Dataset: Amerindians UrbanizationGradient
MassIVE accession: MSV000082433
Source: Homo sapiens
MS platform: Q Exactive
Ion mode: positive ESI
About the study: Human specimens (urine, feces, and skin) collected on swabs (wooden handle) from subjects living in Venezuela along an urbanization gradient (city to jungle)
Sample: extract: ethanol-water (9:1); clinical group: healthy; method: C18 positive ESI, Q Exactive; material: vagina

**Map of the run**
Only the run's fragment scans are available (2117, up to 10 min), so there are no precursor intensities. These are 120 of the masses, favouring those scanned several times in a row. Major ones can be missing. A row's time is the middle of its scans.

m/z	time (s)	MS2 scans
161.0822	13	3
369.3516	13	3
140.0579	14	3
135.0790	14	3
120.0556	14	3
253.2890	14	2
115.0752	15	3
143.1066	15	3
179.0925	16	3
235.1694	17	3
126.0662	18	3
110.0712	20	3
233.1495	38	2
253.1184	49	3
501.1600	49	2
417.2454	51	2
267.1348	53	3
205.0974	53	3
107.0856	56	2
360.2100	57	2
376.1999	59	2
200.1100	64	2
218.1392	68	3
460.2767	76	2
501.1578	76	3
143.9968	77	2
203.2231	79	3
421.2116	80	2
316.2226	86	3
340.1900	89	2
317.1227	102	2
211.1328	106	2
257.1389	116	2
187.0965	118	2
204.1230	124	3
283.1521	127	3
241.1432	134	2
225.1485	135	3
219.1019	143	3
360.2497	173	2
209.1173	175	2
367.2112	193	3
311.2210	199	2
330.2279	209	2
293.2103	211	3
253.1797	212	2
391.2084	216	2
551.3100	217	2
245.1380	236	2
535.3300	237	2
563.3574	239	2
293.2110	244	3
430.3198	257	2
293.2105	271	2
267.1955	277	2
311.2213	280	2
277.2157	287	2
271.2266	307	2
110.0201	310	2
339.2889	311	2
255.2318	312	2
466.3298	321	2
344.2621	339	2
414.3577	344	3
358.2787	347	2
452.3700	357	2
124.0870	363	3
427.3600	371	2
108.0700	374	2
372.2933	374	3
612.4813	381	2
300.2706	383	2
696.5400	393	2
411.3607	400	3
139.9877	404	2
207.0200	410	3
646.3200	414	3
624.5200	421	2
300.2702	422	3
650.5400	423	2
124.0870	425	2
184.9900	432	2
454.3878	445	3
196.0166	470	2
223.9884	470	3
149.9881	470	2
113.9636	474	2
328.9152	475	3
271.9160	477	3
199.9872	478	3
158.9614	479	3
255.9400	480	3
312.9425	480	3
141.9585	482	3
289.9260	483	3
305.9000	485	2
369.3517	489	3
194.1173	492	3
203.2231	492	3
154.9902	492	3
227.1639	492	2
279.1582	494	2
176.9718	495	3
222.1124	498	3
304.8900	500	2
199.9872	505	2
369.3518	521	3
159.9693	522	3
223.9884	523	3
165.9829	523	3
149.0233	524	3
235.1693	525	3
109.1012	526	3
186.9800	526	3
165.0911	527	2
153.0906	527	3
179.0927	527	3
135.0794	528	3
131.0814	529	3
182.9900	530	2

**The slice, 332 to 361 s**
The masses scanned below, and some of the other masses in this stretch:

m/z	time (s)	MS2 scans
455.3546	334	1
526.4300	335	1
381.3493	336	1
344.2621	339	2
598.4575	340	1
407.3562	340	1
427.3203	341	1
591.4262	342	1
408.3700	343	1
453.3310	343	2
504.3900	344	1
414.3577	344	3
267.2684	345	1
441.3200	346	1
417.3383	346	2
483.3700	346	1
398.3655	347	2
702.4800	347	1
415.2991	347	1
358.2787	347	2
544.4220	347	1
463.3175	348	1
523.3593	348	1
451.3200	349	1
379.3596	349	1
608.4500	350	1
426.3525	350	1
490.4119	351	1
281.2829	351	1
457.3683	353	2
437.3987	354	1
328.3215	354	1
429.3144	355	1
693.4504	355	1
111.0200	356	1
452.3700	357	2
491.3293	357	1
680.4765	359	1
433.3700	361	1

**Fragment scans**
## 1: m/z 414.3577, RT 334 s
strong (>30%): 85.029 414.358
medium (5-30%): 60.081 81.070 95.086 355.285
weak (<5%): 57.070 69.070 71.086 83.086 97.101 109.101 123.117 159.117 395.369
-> Level 3: CAR 17:0 | C24H47NO4 | [M+H]+.
Annotated peaks:
- 60.081 = C3H10N+
- 81.070 = C6H9+
- 83.086 = C6H11+
- 85.029 = C4H5O2+
- 95.086 = C7H11+
- 109.101 = C8H13+
- 159.117 = C12H15+
- 355.285 = C21H39O4+
- 414.358 = precursor

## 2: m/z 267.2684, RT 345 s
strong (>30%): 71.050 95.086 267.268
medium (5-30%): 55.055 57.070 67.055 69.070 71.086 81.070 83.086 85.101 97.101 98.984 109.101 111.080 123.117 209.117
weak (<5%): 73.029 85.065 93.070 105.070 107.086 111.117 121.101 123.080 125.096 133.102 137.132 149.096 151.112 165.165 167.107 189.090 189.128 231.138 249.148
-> Ion C18H35O+, likely [M+H]+ of C18H34O; structure open. Confidence 0.84.
Annotated peaks:
- 55.055 = C4H7+
- 57.070 = C4H9+
- 67.055 = C5H7+
- 69.070 = C5H9+
- 71.050 = C4H7O+
- 71.086 = C5H11+
- 81.070 = C6H9+
- 83.086 = C6H11+
- 85.065 = C5H9O+
- 85.101 = C6H13+
- 93.070 = C7H9+
- 95.086 = C7H11+
- 97.101 = C7H13+
- 107.086 = C8H11+
- 109.101 = C8H13+
- 111.080 = C7H11O+
- 111.117 = C8H15+
- 123.117 = C9H15+
- 125.096 = C8H13O+
- 137.132 = C10H17+
- 267.268 = precursor

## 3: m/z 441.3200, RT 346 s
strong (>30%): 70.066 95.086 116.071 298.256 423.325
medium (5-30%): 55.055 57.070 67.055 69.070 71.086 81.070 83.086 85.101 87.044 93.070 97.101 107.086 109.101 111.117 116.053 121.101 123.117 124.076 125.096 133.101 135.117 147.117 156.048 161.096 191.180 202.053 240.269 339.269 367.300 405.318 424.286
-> Fragments with one fitting formula: 147.117 C11H15+, 135.117 C10H15+, 123.117 C9H15+, 116.071 C5H10NO2+, 111.117 C8H15+, 109.101 C8H13+, 107.086 C8H11+, 97.101 C7H13+, 95.086 C7H11+, 93.070 C7H9+, 87.044 C4H7O2+, 85.101 C6H13+, 83.086 C6H11+, 81.070 C6H9+, 71.086 C5H11+, 70.066 C4H8N+, 69.070 C5H9+, 67.055 C5H7+, 57.070 C4H9+, 55.055 C4H7+. Possible markers: 70.066 (proline immonium). No confident formula. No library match.

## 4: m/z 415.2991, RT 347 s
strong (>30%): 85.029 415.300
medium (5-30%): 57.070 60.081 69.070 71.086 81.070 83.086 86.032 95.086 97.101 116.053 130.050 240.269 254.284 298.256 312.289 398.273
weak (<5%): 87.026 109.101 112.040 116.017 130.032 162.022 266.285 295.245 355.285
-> Ion C22H43N2O3S+, likely [M+H]+ of C22H42N2O3S; structure open. This scan alone may not settle the call. Confidence 0.86.
Candidates for C22H42N2O3S [M+H]+, with the chance of each:
- CCCCCCCCCCCCCCCC1NC(C(=O)NC(C)C(=O)O)CS1 (in silico) 0.14
- other 0.86
Annotated peaks:
- 57.070 = C4H9+
- 60.081 = C3H10N+
- 69.070 = C5H9+
- 71.086 = C5H11+
- 81.070 = C6H9+
- 83.086 = C6H11+
- 85.029 = C4H5O2+
- 87.026 = C4H7S+
- 95.086 = C7H11+
- 97.101 = C7H13+
- 109.101 = C8H13+
- 116.017 = C4H6NOS+
- 116.053 = C5H10NS+
- 130.050 = C5H8NO3+
- 240.269 = C16H34N+
- 254.284 = C17H36N+
- 298.256 = C18H36NS+
- 312.289 = C19H38NO2+
- 398.273 = C22H40NO3S+
- 415.300 = precursor

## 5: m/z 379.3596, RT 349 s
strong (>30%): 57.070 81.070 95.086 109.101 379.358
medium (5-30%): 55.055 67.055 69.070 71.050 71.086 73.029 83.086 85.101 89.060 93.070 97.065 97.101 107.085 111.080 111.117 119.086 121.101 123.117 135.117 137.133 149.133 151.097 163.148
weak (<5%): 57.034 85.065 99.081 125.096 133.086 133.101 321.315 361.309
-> The ion is C25H47O2+. Confidence 0.92.
Annotated peaks:
- 55.055 = C4H7+
- 57.034 = C3H5O+
- 57.070 = C4H9+
- 67.055 = C5H7+
- 69.070 = C5H9+
- 71.050 = C4H7O+
- 71.086 = C5H11+
- 73.029 = C3H5O2+
- 81.070 = C6H9+
- 83.086 = C6H11+
- 85.065 = C5H9O+
- 85.101 = C6H13+
- 93.070 = C7H9+
- 95.086 = C7H11+
- 97.065 = C6H9O+
- 97.101 = C7H13+
- 99.081 = C6H11O+
- 107.085 = C8H11+
- 109.101 = C8H13+
- 111.080 = C7H11O+
- 111.117 = C8H15+
- 119.086 = C9H11+
- 123.117 = C9H15+
- 125.096 = C8H13O+
- 135.117 = C10H15+
- 137.133 = C10H17+
- 149.133 = C11H17+
- 163.148 = C12H19+
- 321.315 = C22H41O+
- 379.358 = precursor

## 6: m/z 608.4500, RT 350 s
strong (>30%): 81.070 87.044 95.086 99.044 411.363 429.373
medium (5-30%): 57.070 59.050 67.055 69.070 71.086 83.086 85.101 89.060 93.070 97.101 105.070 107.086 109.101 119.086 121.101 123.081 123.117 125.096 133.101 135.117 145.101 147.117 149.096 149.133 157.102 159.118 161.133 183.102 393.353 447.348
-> Ion C35H62NO7+, likely [M+NH4]+ of C35H58O7; structure open. Confidence 0.97.
Annotated peaks:
- 57.070 = C4H9+
- 59.050 = C3H7O+
- 67.055 = C5H7+
- 69.070 = C5H9+
- 71.086 = C5H11+
- 81.070 = C6H9+
- 83.086 = C6H11+
- 85.101 = C6H13+
- 87.044 = C4H7O2+
- 93.070 = C7H9+
- 95.086 = C7H11+
- 97.101 = C7H13+
- 99.044 = C5H7O2+
- 105.070 = C8H9+
- 107.086 = C8H11+
- 109.101 = C8H13+
- 119.086 = C9H11+
- 123.081 = C8H11O+
- 123.117 = C9H15+
- 125.096 = C8H13O+
- 135.117 = C10H15+
- 145.101 = C11H13+
- 147.117 = C11H15+
- 149.096 = C10H13O+
- 149.133 = C11H17+
- 157.102 = C12H13+
- 159.118 = C12H15+
- 161.133 = C12H17+
- 183.102 = C10H15O3+
- 411.363 = C29H47O+
- 429.373 = C29H49O2+
- 447.348 = C28H47O4+

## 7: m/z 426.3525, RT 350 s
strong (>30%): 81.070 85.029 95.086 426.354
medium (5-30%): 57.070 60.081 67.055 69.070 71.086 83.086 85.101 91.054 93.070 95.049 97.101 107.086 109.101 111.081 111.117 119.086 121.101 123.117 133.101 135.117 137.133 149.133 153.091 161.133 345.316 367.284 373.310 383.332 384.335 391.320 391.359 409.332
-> Fragments with one fitting formula: 161.133 C12H17+, 149.133 C11H17+, 137.133 C10H17+, 135.117 C10H15+, 123.117 C9H15+, 119.086 C9H11+, 111.117 C8H15+, 109.101 C8H13+, 107.086 C8H11+, 97.101 C7H13+, 95.086 C7H11+, 93.070 C7H9+, 91.054 C7H7+, 85.101 C6H13+, 85.029 C4H5O2+, 83.086 C6H11+, 81.070 C6H9+, 71.086 C5H11+, 69.070 C5H9+, 67.055 C5H7+, 60.081 C3H10N+, 57.070 C4H9+. Possible markers: 85.029 (the acylcarnitine marker). No confident formula. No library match.

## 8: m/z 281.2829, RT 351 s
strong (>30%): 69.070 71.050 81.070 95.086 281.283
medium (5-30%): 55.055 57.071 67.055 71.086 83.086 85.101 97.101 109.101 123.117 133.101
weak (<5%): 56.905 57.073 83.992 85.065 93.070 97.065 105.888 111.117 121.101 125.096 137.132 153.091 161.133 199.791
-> The ion is C19H37O+. Confidence 1.00.
Annotated peaks:
- 55.055 = C4H7+
- 57.071 = C4H9+
- 67.055 = C5H7+
- 69.070 = C5H9+
- 71.050 = C4H7O+
- 71.086 = C5H11+
- 81.070 = C6H9+
- 83.086 = C6H11+
- 85.065 = C5H9O+
- 85.101 = C6H13+
- 93.070 = C7H9+
- 95.086 = C7H11+
- 97.065 = C6H9O+
- 97.101 = C7H13+
- 109.101 = C8H13+
- 111.117 = C8H15+
- 123.117 = C9H15+
- 125.096 = C8H13O+
- 137.132 = C10H17+
- 281.283 = precursor

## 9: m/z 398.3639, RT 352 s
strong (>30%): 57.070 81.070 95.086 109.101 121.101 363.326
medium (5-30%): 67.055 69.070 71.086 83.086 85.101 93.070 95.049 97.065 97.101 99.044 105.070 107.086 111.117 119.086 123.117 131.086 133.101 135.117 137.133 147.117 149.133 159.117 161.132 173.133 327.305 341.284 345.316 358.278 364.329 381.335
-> Best ion formula, uncertain: C24H48NO3+. Confidence 0.77.
Annotated peaks:
- 57.070 = C4H9+
- 67.055 = C5H7+
- 69.070 = C5H9+
- 71.086 = C5H11+
- 81.070 = C6H9+
- 83.086 = C6H11+
- 85.101 = C6H13+
- 93.070 = C7H9+
- 95.049 = C6H7O+
- 95.086 = C7H11+
- 97.065 = C6H9O+
- 97.101 = C7H13+
- 99.044 = C5H7O2+
- 105.070 = C8H9+
- 107.086 = C8H11+
- 109.101 = C8H13+
- 111.117 = C8H15+
- 119.086 = C9H11+
- 123.117 = C9H15+
- 131.086 = C10H11+
- 135.117 = C10H15+
- 137.133 = C10H17+
- 147.117 = C11H15+
- 149.133 = C11H17+
- 159.117 = C12H15+
- 161.132 = C12H17+
- 173.133 = C13H17+
- 327.305 = C24H39+
- 345.316 = C24H41O+
- 363.326 = C24H43O2+
- 381.335 = C24H45O3+

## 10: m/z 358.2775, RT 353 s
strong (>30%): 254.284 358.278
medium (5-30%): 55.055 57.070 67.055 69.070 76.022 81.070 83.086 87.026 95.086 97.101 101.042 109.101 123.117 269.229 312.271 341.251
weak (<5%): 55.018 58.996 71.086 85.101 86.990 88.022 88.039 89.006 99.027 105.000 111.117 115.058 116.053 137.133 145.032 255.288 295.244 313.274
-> The ion is C20H40NO2S+. Confidence 0.93.
Annotated peaks:
- 55.018 = C3H3O+
- 55.055 = C4H7+
- 57.070 = C4H9+
- 58.996 = C2H3S+
- 67.055 = C5H7+
- 69.070 = C5H9+
- 71.086 = C5H11+
- 76.022 = C2H6NS+
- 81.070 = C6H9+
- 83.086 = C6H11+
- 85.101 = C6H13+
- 86.990 = C3H3OS+
- 87.026 = C4H7S+
- 88.022 = C3H6NS+
- 88.039 = C3H6NO2+
- 95.086 = C7H11+
- 97.101 = C7H13+
- 99.027 = C5H7S+
- 101.042 = C5H9S+
- 105.000 = C3H5O2S+
- 109.101 = C8H13+
- 111.117 = C8H15+
- 115.058 = C6H11S+
- 116.053 = C5H10NS+
- 123.117 = C9H15+
- 137.133 = C10H17+
- 145.032 = C6H9O2S+
- 254.284 = C17H36N+
- 269.229 = C17H33S+
- 295.244 = C19H35S+
- 312.271 = C19H38NS+
- 341.251 = C20H37O2S+
- 358.278 = precursor

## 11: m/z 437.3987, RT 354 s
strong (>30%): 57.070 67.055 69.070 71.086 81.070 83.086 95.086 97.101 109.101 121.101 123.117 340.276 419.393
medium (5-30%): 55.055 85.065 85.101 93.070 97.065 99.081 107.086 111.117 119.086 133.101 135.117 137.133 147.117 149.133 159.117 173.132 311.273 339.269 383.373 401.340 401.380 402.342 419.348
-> Tentatively the lipid FA 28:2;O (C28H52O3, [M+H]+). Confidence 0.57.
Annotated peaks:
- 55.055 = C4H7+
- 57.070 = C4H9+
- 67.055 = C5H7+
- 69.070 = C5H9+
- 71.086 = C5H11+
- 81.070 = C6H9+
- 83.086 = C6H11+
- 85.065 = C5H9O+
- 85.101 = C6H13+
- 93.070 = C7H9+
- 95.086 = C7H11+
- 97.065 = C6H9O+
- 97.101 = C7H13+
- 99.081 = C6H11O+
- 107.086 = C8H11+
- 109.101 = C8H13+
- 111.117 = C8H15+
- 119.086 = C9H11+
- 123.117 = C9H15+
- 135.117 = C10H15+
- 137.133 = C10H17+
- 147.117 = C11H15+
- 149.133 = C11H17+
- 159.117 = C12H15+
- 173.132 = C13H17+
- 401.380 = C28H49O+

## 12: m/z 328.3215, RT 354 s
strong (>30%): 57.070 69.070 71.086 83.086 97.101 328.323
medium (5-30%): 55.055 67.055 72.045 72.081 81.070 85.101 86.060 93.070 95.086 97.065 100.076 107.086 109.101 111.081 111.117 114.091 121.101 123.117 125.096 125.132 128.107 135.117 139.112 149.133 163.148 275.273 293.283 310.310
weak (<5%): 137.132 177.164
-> The ion is C20H42NO2+. Confidence 1.00. Class: Fatty Acyls.
Annotated peaks:
- 55.055 = C4H7+
- 57.070 = C4H9+
- 67.055 = C5H7+
- 69.070 = C5H9+
- 71.086 = C5H11+
- 72.045 = C3H6NO+
- 72.081 = C4H10N+
- 81.070 = C6H9+
- 83.086 = C6H11+
- 85.101 = C6H13+
- 86.060 = C4H8NO+
- 93.070 = C7H9+
- 95.086 = C7H11+
- 97.065 = C6H9O+
- 97.101 = C7H13+
- 100.076 = C5H10NO+
- 107.086 = C8H11+
- 109.101 = C8H13+
- 111.081 = C7H11O+
- 111.117 = C8H15+
- 114.091 = C6H12NO+
- 123.117 = C9H15+
- 125.096 = C8H13O+
- 125.132 = C9H17+
- 128.107 = C7H14NO+
- 135.117 = C10H15+
- 137.132 = C10H17+
- 139.112 = C9H15O+
- 149.133 = C11H17+
- 163.148 = C12H19+
- 177.164 = C13H21+
- 275.273 = C20H35+
- 293.283 = C20H37O+
- 310.310 = C20H40NO+
- 328.323 = precursor

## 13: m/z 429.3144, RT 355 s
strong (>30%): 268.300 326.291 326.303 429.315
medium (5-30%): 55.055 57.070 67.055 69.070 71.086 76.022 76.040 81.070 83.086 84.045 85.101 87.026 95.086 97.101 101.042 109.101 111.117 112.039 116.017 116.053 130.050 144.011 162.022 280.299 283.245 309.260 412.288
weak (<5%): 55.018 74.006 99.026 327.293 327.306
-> Best ion formula, uncertain: C23H45N2O3S+. Confidence 0.58.
Candidates for C23H44N2O3S [M+H]+, with the chance of each:
- CCCCCCCCCCCCCCCCCC1NC(C(=O)NCC(=O)O)CS1 (in silico) 0.12
- other 0.88
Annotated peaks:
- 55.018 = C3H3O+
- 55.055 = C4H7+
- 57.070 = C4H9+
- 67.055 = C5H7+
- 69.070 = C5H9+
- 71.086 = C5H11+
- 74.006 = C2H4NS+
- 76.022 = C2H6NS+
- 76.040 = C2H6NO2+
- 81.070 = C6H9+
- 83.086 = C6H11+
- 84.045 = C4H6NO+
- 85.101 = C6H13+
- 87.026 = C4H7S+
- 95.086 = C7H11+
- 97.101 = C7H13+
- 99.026 = C5H7S+
- 101.042 = C5H9S+
- 109.101 = C8H13+
- 111.117 = C8H15+
- 112.039 = C5H6NO2+
- 116.017 = C4H6NOS+
- 116.053 = C5H10NS+
- 130.050 = C5H8NO3+
- 144.011 = C5H6NO2S+
- 162.022 = C5H8NO3S+
- 268.300 = C18H38N+
- 280.299 = C19H38N+
- 283.245 = C18H35S+
- 309.260 = C20H37S+
- 412.288 = C23H42NO3S+
- 429.315 = precursor

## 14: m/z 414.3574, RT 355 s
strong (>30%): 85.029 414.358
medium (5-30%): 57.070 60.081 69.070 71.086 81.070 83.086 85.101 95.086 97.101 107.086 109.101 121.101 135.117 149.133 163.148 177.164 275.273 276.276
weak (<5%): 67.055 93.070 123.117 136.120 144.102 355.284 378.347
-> Level 3: CAR 17:0 | C24H47NO4 | [M+H]+.
Annotated peaks:
- 57.070 = C4H9+
- 60.081 = C3H10N+
- 69.070 = C5H9+
- 71.086 = C5H11+
- 81.070 = C6H9+
- 83.086 = C6H11+
- 85.029 = C4H5O2+
- 85.101 = C6H13+
- 93.070 = C7H9+
- 95.086 = C7H11+
- 97.101 = C7H13+
- 107.086 = C8H11+
- 109.101 = C8H13+
- 123.117 = C9H15+
- 135.117 = C10H15+
- 149.133 = C11H17+
- 163.148 = C12H19+
- 177.164 = C13H21+
- 355.284 = C21H39O4+
- 414.358 = precursor

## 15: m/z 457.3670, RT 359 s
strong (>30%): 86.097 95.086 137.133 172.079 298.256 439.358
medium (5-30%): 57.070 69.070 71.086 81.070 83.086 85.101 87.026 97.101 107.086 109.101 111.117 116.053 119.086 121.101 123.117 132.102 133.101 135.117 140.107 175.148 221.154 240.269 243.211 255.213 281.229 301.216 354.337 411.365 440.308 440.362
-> Precursor loses H2O to 439.358. Fragments with one fitting formula: 137.133 C10H17+, 135.117 C10H15+, 123.117 C9H15+, 119.086 C9H11+, 111.117 C8H15+, 109.101 C8H13+, 107.086 C8H11+, 97.101 C7H13+, 95.086 C7H11+, 86.097 C5H12N+, 85.101 C6H13+, 83.086 C6H11+, 81.070 C6H9+, 71.086 C5H11+, 69.070 C5H9+, 57.070 C4H9+. Possible markers: 86.097 (leucine or isoleucine immonium). No confident formula. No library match.

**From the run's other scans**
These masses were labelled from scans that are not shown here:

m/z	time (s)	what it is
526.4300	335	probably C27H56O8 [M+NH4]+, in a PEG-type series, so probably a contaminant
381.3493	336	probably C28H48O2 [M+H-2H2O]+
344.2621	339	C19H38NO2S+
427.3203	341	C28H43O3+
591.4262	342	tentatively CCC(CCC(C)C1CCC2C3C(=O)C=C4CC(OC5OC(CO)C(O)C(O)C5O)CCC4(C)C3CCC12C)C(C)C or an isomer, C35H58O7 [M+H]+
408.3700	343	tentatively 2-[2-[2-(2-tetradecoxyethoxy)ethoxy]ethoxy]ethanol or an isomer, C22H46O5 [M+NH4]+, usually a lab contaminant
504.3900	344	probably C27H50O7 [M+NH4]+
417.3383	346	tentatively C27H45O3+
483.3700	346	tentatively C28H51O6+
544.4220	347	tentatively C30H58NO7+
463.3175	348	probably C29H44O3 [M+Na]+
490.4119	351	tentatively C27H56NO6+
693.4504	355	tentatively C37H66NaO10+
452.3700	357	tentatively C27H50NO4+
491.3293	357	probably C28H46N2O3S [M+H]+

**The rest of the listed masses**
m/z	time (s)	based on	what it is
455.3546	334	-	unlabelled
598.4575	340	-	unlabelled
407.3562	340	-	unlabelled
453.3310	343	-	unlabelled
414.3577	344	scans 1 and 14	CAR 17:0, C24H47NO4 [M+H]+
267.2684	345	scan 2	probably C18H34O [M+H]+
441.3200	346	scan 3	unlabelled
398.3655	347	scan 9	tentatively C24H48NO3+
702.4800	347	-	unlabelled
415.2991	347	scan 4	probably C22H42N2O3S [M+H]+
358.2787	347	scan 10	C20H40NO2S+
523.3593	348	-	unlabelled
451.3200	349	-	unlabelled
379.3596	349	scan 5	C25H47O2+
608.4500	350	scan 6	probably C35H58O7 [M+NH4]+
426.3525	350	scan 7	unlabelled
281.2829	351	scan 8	C19H37O+
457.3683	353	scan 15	unlabelled
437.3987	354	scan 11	tentatively FA 28:2;O, C28H52O3 [M+H]+
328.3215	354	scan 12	C20H42NO2+
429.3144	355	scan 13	tentatively C23H45N2O3S+
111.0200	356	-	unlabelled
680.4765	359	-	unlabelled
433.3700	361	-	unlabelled